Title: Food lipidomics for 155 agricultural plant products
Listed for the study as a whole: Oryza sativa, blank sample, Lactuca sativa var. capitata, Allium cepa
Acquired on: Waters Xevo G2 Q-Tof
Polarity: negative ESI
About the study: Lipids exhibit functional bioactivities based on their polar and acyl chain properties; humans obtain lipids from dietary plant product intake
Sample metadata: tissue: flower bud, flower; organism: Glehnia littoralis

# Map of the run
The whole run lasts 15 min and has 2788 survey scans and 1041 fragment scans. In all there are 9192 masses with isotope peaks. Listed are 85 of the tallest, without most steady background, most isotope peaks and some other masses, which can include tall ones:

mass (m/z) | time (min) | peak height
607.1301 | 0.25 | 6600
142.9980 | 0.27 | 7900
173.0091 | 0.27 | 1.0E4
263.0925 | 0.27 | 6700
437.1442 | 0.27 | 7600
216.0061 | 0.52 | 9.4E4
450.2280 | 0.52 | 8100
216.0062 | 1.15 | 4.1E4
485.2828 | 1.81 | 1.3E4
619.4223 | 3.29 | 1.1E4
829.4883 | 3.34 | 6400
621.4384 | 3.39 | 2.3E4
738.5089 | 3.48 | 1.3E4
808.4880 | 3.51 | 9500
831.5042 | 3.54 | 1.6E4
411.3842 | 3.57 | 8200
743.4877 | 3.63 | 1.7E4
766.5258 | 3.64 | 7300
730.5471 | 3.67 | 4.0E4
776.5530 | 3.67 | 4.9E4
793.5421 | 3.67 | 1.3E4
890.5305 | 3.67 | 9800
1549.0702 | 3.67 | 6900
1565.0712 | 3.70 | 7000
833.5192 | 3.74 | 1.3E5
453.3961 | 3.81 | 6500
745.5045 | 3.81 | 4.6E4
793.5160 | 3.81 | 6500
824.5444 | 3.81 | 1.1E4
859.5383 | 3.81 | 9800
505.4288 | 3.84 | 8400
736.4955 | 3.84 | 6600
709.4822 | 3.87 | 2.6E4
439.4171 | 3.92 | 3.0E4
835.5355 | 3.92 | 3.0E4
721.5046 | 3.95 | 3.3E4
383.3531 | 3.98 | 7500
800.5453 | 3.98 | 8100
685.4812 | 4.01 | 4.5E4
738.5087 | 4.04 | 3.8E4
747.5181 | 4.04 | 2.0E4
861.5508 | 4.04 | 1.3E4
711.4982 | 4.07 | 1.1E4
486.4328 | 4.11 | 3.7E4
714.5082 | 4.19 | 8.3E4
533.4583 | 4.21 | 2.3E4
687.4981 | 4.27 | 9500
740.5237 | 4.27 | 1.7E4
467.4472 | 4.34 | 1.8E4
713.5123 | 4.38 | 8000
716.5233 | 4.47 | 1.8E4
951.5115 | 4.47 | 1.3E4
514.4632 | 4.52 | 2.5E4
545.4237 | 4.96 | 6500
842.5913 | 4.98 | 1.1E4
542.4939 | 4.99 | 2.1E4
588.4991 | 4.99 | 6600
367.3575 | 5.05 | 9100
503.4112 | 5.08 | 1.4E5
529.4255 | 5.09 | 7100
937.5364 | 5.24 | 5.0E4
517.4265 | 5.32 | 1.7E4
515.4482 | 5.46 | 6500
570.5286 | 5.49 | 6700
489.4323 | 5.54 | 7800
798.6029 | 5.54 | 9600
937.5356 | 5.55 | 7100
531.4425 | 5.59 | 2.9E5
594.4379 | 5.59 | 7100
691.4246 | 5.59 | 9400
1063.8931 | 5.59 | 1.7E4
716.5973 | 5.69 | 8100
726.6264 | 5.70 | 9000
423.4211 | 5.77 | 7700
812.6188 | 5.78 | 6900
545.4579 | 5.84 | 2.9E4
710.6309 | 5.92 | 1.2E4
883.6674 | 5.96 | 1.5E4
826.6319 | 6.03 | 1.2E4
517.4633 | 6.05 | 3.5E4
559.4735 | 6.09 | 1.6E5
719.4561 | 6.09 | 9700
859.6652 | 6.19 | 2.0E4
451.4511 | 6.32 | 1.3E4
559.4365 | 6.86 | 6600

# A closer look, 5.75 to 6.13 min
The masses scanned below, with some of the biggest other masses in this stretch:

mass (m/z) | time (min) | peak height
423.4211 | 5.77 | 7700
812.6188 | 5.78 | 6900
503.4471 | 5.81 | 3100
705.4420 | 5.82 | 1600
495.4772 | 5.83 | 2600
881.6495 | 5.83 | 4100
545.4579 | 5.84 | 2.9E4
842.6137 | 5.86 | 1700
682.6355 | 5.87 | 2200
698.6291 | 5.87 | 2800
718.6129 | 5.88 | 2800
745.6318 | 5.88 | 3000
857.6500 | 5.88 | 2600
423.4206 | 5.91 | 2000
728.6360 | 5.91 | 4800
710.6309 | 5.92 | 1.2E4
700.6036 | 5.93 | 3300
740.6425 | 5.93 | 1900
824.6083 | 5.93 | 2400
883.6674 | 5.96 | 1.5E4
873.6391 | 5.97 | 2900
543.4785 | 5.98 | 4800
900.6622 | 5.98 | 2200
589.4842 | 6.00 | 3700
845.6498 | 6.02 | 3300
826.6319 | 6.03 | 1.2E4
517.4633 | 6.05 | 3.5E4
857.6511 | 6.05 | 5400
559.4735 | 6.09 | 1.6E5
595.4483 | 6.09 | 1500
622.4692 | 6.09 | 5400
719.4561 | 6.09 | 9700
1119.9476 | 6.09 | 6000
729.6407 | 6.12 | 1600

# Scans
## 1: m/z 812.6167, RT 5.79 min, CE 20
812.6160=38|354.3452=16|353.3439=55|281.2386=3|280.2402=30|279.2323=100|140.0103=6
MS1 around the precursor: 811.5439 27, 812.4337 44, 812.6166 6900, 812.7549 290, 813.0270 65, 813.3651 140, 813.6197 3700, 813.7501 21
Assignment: [M-H]- of PE 18:2_23:0, C46H88NO8P (rule-based lipid annotation).
Assigned peaks:
  812.6160 C46H87NO8P- (precursor)
  353.3439 C23H45O2-
  279.2323 C18H31O2-

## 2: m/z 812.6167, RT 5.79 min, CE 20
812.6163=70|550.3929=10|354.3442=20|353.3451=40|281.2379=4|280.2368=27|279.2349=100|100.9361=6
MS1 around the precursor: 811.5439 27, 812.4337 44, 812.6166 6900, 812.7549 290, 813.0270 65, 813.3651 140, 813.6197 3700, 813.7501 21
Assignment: Level 3: PE 18:2_23:0 | C46H88NO8P | [M-H]-.

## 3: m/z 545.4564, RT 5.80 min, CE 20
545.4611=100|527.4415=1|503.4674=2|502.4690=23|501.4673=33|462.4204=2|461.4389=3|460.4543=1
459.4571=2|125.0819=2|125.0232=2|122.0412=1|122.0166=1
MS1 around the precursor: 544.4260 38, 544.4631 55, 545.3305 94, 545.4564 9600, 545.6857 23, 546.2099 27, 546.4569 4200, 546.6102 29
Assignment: C35H61O4-; most likely C35H62O4 as [M-H]-. No structure assigned. Confidence 0.96.
Ranked candidates for C35H62O4 [M-H]-:
  CCCCCCCCCCCCCCCCCCCCCCCCCCCCC(=O)c1c(O)cc(O)cc1O (in silico): 0.20
  not listed: 0.80
Assigned peaks:
  545.4611 C35H61O4- (precursor)
  501.4673 C34H61O2-
  461.4389 C31H57O2-
  459.4571 C32H59O-
  125.0232 C6H5O3-

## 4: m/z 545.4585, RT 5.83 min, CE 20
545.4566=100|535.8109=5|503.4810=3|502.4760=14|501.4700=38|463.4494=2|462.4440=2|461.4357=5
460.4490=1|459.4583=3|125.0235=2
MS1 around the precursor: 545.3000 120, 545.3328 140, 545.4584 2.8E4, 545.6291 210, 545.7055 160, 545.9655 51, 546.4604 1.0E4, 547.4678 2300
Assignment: C35H61O4-; most likely C35H62O4 as [M-H]-. No structure assigned. Confidence 0.97.
Ranked candidates for C35H62O4 [M-H]-:
  CCCCCCCCCCCCCCCCCCCCCCCCCCCCC(=O)c1c(O)cc(O)cc1O (in silico): 0.20
  not listed: 0.80
Assigned peaks:
  545.4566 C35H61O4- (precursor)
  501.4700 C34H61O2-
  463.4494 C31H59O2-
  461.4357 C31H57O2-
  459.4583 C32H59O-
  125.0235 C6H5O3-

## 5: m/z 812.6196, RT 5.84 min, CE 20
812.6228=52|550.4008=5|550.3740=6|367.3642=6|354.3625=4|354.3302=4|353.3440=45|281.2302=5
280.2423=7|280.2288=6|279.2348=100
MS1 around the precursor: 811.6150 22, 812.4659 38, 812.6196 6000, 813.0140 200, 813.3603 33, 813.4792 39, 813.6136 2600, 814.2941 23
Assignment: C46H87NO8P-; most likely C46H88NO8P as [M-H]-. No structure assigned. Confidence 0.95. Class: Glycerophospholipids.
Assigned peaks:
  812.6228 C46H87NO8P- (precursor)
  550.4008 C32H57NO4P-
  353.3440 C23H45O2-
  280.2288 C17H30NO2-

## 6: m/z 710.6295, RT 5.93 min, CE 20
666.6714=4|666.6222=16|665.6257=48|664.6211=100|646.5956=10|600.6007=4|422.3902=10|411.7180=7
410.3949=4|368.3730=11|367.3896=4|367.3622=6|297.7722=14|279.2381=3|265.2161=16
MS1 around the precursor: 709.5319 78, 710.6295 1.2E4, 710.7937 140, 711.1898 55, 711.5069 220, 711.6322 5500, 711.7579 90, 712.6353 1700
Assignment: Ion formula C43H84NO6-; adduct and structure open. Confidence 0.99.
Assigned peaks:
  664.6211 C42H82NO4-
  646.5956 C38H80NO6-
  265.2161 C17H29O2-

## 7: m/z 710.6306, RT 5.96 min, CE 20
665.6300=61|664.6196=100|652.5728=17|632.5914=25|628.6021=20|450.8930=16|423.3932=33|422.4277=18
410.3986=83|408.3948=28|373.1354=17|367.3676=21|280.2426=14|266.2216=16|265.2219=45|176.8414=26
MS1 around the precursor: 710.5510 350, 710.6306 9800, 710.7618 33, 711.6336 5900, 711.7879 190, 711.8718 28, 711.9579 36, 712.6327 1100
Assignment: Ion formula C43H84NO6-; adduct and structure open. Confidence 0.98. Class: Sphingolipids.
Assigned peaks:
  664.6196 C42H82NO4-
  628.6021 C42H78NO2-
  410.3986 C26H52NO2-

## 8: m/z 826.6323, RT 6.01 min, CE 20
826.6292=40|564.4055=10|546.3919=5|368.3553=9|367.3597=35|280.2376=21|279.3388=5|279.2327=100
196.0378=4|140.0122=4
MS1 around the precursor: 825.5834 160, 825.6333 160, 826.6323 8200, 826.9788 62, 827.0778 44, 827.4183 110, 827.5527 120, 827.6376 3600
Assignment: Fragments are those of a phosphatidylethanolamine. Mass fits PE 18:2_24:0, C47H90NO8P, as [M-H]-. Double-bond positions are not determined.
Assigned peaks:
  826.6292 C47H89NO8P- (precursor)
  564.4055 C29H59NO7P-
  546.3919 C29H57NO6P-
  368.3553 C23H46NO2-
  367.3597 C24H47O2-
  279.2327 C18H31O2-

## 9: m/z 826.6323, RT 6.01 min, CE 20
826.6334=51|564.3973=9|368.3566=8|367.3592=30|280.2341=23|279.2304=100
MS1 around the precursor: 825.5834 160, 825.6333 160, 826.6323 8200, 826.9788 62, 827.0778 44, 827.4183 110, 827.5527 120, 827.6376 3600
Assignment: Level 3: PE 18:2_24:0 | C47H90NO8P | [M-H]-. Chain lengths come from the fragments; sn-positions and double-bond positions are open.
Assigned peaks:
  826.6334 C47H89NO8P- (precursor)
  367.3592 C24H47O2-

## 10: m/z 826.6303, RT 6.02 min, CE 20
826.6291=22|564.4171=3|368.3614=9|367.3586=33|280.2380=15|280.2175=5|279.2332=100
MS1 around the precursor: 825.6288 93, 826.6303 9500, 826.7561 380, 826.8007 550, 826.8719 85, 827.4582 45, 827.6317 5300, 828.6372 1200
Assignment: phosphatidylethanolamine; PE 18:2_24:0; C47H90NO8P; [M-H]-.
Assigned peaks:
  826.6291 C47H89NO8P- (precursor)
  367.3586 C24H47O2-
  279.2332 C18H31O2-

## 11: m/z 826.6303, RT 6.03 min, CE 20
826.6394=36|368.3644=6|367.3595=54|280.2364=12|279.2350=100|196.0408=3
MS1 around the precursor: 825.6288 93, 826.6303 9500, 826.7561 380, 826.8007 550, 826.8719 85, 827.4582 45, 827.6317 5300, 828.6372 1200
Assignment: Lipid: PE 18:2_24:0 (C47H90NO8P, [M-H]-). Double-bond positions are not determined.
Assigned peaks:
  826.6394 C47H89NO8P- (precursor)
  367.3595 C24H47O2-

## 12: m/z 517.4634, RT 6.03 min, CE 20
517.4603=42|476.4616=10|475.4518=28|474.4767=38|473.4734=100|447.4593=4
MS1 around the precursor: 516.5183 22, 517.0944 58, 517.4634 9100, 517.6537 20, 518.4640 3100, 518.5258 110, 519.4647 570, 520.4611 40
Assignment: C34H61O3-; most likely C34H62O3 as [M-H]-. No structure assigned. Confidence 0.99. Class: Pyrans.
Ranked candidates for C34H62O3 [M-H]-:
  CCCCCCCCCCCCCCCCCCCCCCCCCCCCCc1cc(O)cc(=O)o1 (in silico): 0.13
  CCCCCCCCCCCCCCCCCCCCCCCCCCC(C)Cc1cc(O)cc(=O)o1 (in silico): 0.03
  not listed: 0.84
Assigned peaks:
  517.4603 C34H61O3- (precursor)
  475.4518 C32H59O2-
  473.4734 C33H61O-
  447.4593 C31H59O-

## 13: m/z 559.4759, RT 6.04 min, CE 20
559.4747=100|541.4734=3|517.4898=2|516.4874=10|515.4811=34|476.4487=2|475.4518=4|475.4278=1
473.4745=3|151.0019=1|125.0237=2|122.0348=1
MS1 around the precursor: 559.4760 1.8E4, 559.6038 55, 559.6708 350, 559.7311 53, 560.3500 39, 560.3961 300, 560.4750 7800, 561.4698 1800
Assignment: C36H63O4-; most likely C36H64O4 as [M-H]-. No structure assigned. Confidence 0.98. Class: Organooxygen compounds.
Assigned peaks:
  559.4747 C36H63O4- (precursor)
  515.4811 C35H63O2-
  475.4518 C32H59O2-
  473.4745 C33H61O-
  125.0237 C6H5O3-

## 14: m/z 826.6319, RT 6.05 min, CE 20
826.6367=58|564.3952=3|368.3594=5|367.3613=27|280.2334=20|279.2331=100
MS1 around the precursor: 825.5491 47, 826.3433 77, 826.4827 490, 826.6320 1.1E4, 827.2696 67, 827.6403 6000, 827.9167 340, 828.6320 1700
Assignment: Lipid: PE 18:2_24:0 (C47H90NO8P, [M-H]-). Double-bond positions are not determined.
Assigned peaks:
  826.6367 C47H89NO8P- (precursor)
  279.2331 C18H31O2-

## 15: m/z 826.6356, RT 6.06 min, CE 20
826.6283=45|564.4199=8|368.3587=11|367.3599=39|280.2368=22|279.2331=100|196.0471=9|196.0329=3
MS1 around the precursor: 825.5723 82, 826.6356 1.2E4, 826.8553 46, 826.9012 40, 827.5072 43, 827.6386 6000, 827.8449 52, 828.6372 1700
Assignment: [M-H]- of PE 18:2_24:0, C47H90NO8P (rule-based lipid annotation).
Assigned peaks:
  826.6283 C47H89NO8P- (precursor)
  564.4199 C33H59NO4P-
  367.3599 C24H47O2-
  279.2331 C18H31O2-

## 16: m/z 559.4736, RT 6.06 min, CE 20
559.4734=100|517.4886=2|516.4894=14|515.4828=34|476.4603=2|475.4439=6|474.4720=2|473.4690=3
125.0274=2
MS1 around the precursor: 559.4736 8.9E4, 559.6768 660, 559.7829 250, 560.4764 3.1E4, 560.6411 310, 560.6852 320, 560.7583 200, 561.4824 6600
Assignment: C36H63O4-; most likely C36H64O4 as [M-H]-. No structure assigned. Confidence 0.97. Class: Organooxygen compounds.
Assigned peaks:
  559.4734 C36H63O4- (precursor)
  515.4828 C35H63O2-
  473.4690 C33H61O-

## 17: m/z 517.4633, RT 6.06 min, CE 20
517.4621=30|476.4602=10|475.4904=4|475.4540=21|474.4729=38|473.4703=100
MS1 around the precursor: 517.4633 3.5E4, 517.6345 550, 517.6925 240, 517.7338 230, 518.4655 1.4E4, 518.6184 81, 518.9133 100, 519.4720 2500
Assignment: C34H61O3-; most likely C34H62O3 as [M-H]-. No structure assigned. Confidence 0.99. Class: Pyrans.
Ranked candidates for C34H62O3 [M-H]-:
  CCCCCCCCCCCCCCCCCCCCCCCCCCCCCc1cc(O)cc(=O)o1 (in silico): 0.13
  CCCCCCCCCCCCCCCCCCCCCCCCCCC(C)Cc1cc(O)cc(=O)o1 (in silico): 0.03
  not listed: 0.84
Assigned peaks:
  517.4621 C34H61O3- (precursor)
  475.4540 C32H59O2-
  473.4703 C33H61O-

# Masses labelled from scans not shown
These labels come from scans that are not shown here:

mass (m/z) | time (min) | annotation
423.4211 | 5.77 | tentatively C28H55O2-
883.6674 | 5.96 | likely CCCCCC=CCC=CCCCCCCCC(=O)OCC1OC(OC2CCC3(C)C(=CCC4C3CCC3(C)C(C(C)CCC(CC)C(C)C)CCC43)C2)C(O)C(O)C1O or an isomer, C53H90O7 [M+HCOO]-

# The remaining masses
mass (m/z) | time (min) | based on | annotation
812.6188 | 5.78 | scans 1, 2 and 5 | PE 18:2_23:0, C46H88NO8P [M-H]-
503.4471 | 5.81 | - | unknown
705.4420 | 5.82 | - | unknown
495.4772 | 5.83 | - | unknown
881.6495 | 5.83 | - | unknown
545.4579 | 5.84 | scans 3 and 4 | probably C35H62O4 [M-H]-
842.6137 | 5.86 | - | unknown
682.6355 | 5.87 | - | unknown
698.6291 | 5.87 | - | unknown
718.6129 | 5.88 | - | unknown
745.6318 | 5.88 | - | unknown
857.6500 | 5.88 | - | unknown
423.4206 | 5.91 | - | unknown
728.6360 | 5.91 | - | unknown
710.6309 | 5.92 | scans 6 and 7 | C43H84NO6-
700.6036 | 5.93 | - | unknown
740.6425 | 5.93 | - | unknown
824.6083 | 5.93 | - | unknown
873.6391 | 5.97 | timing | probably [M+Cl]- of the molecule that gives 883.6674 (C53H90O7)
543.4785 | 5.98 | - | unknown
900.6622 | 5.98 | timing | probably [M+NO3]- of the molecule that gives 883.6674 (C53H90O7)
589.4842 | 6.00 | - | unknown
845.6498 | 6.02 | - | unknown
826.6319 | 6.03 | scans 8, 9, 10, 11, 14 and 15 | PE 18:2_24:0, C47H90NO8P [M-H]-
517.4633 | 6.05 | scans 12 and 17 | probably C34H62O3 [M-H]-
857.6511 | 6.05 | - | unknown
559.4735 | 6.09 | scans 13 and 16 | probably C36H64O4 [M-H]-
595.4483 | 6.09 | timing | probably [M+Cl]- of the molecule that gives 559.4735 (C36H64O4)
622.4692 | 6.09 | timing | probably [M+NO3]- of the molecule that gives 559.4735 (C36H64O4)
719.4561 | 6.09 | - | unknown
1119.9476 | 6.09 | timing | probably [2M-H]- of the molecule that gives 559.4735 (C36H64O4)
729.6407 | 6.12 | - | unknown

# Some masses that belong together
- At 5.96 min, 3 masses probably come from one molecule, likely CCCCCC=CCC=CCCCCCCCC(=O)OCC1OC(OC2CCC3(C)C(=CCC4C3CCC3(C)C(C(C)CCC(CC)C(C)C)CCC43)C2)C(O)C(O)C1O or an isomer (C53H90O7): 883.6674 [M+HCOO]-, 873.6391 [M+Cl]- and 900.6622 [M+NO3]-.
- At 6.09 min, 4 masses probably come from one molecule, C36H64O4: 559.4735 [M-H]-, 595.4483 [M+Cl]-, 622.4692 [M+NO3]- and 1119.9476 [2M-H]-.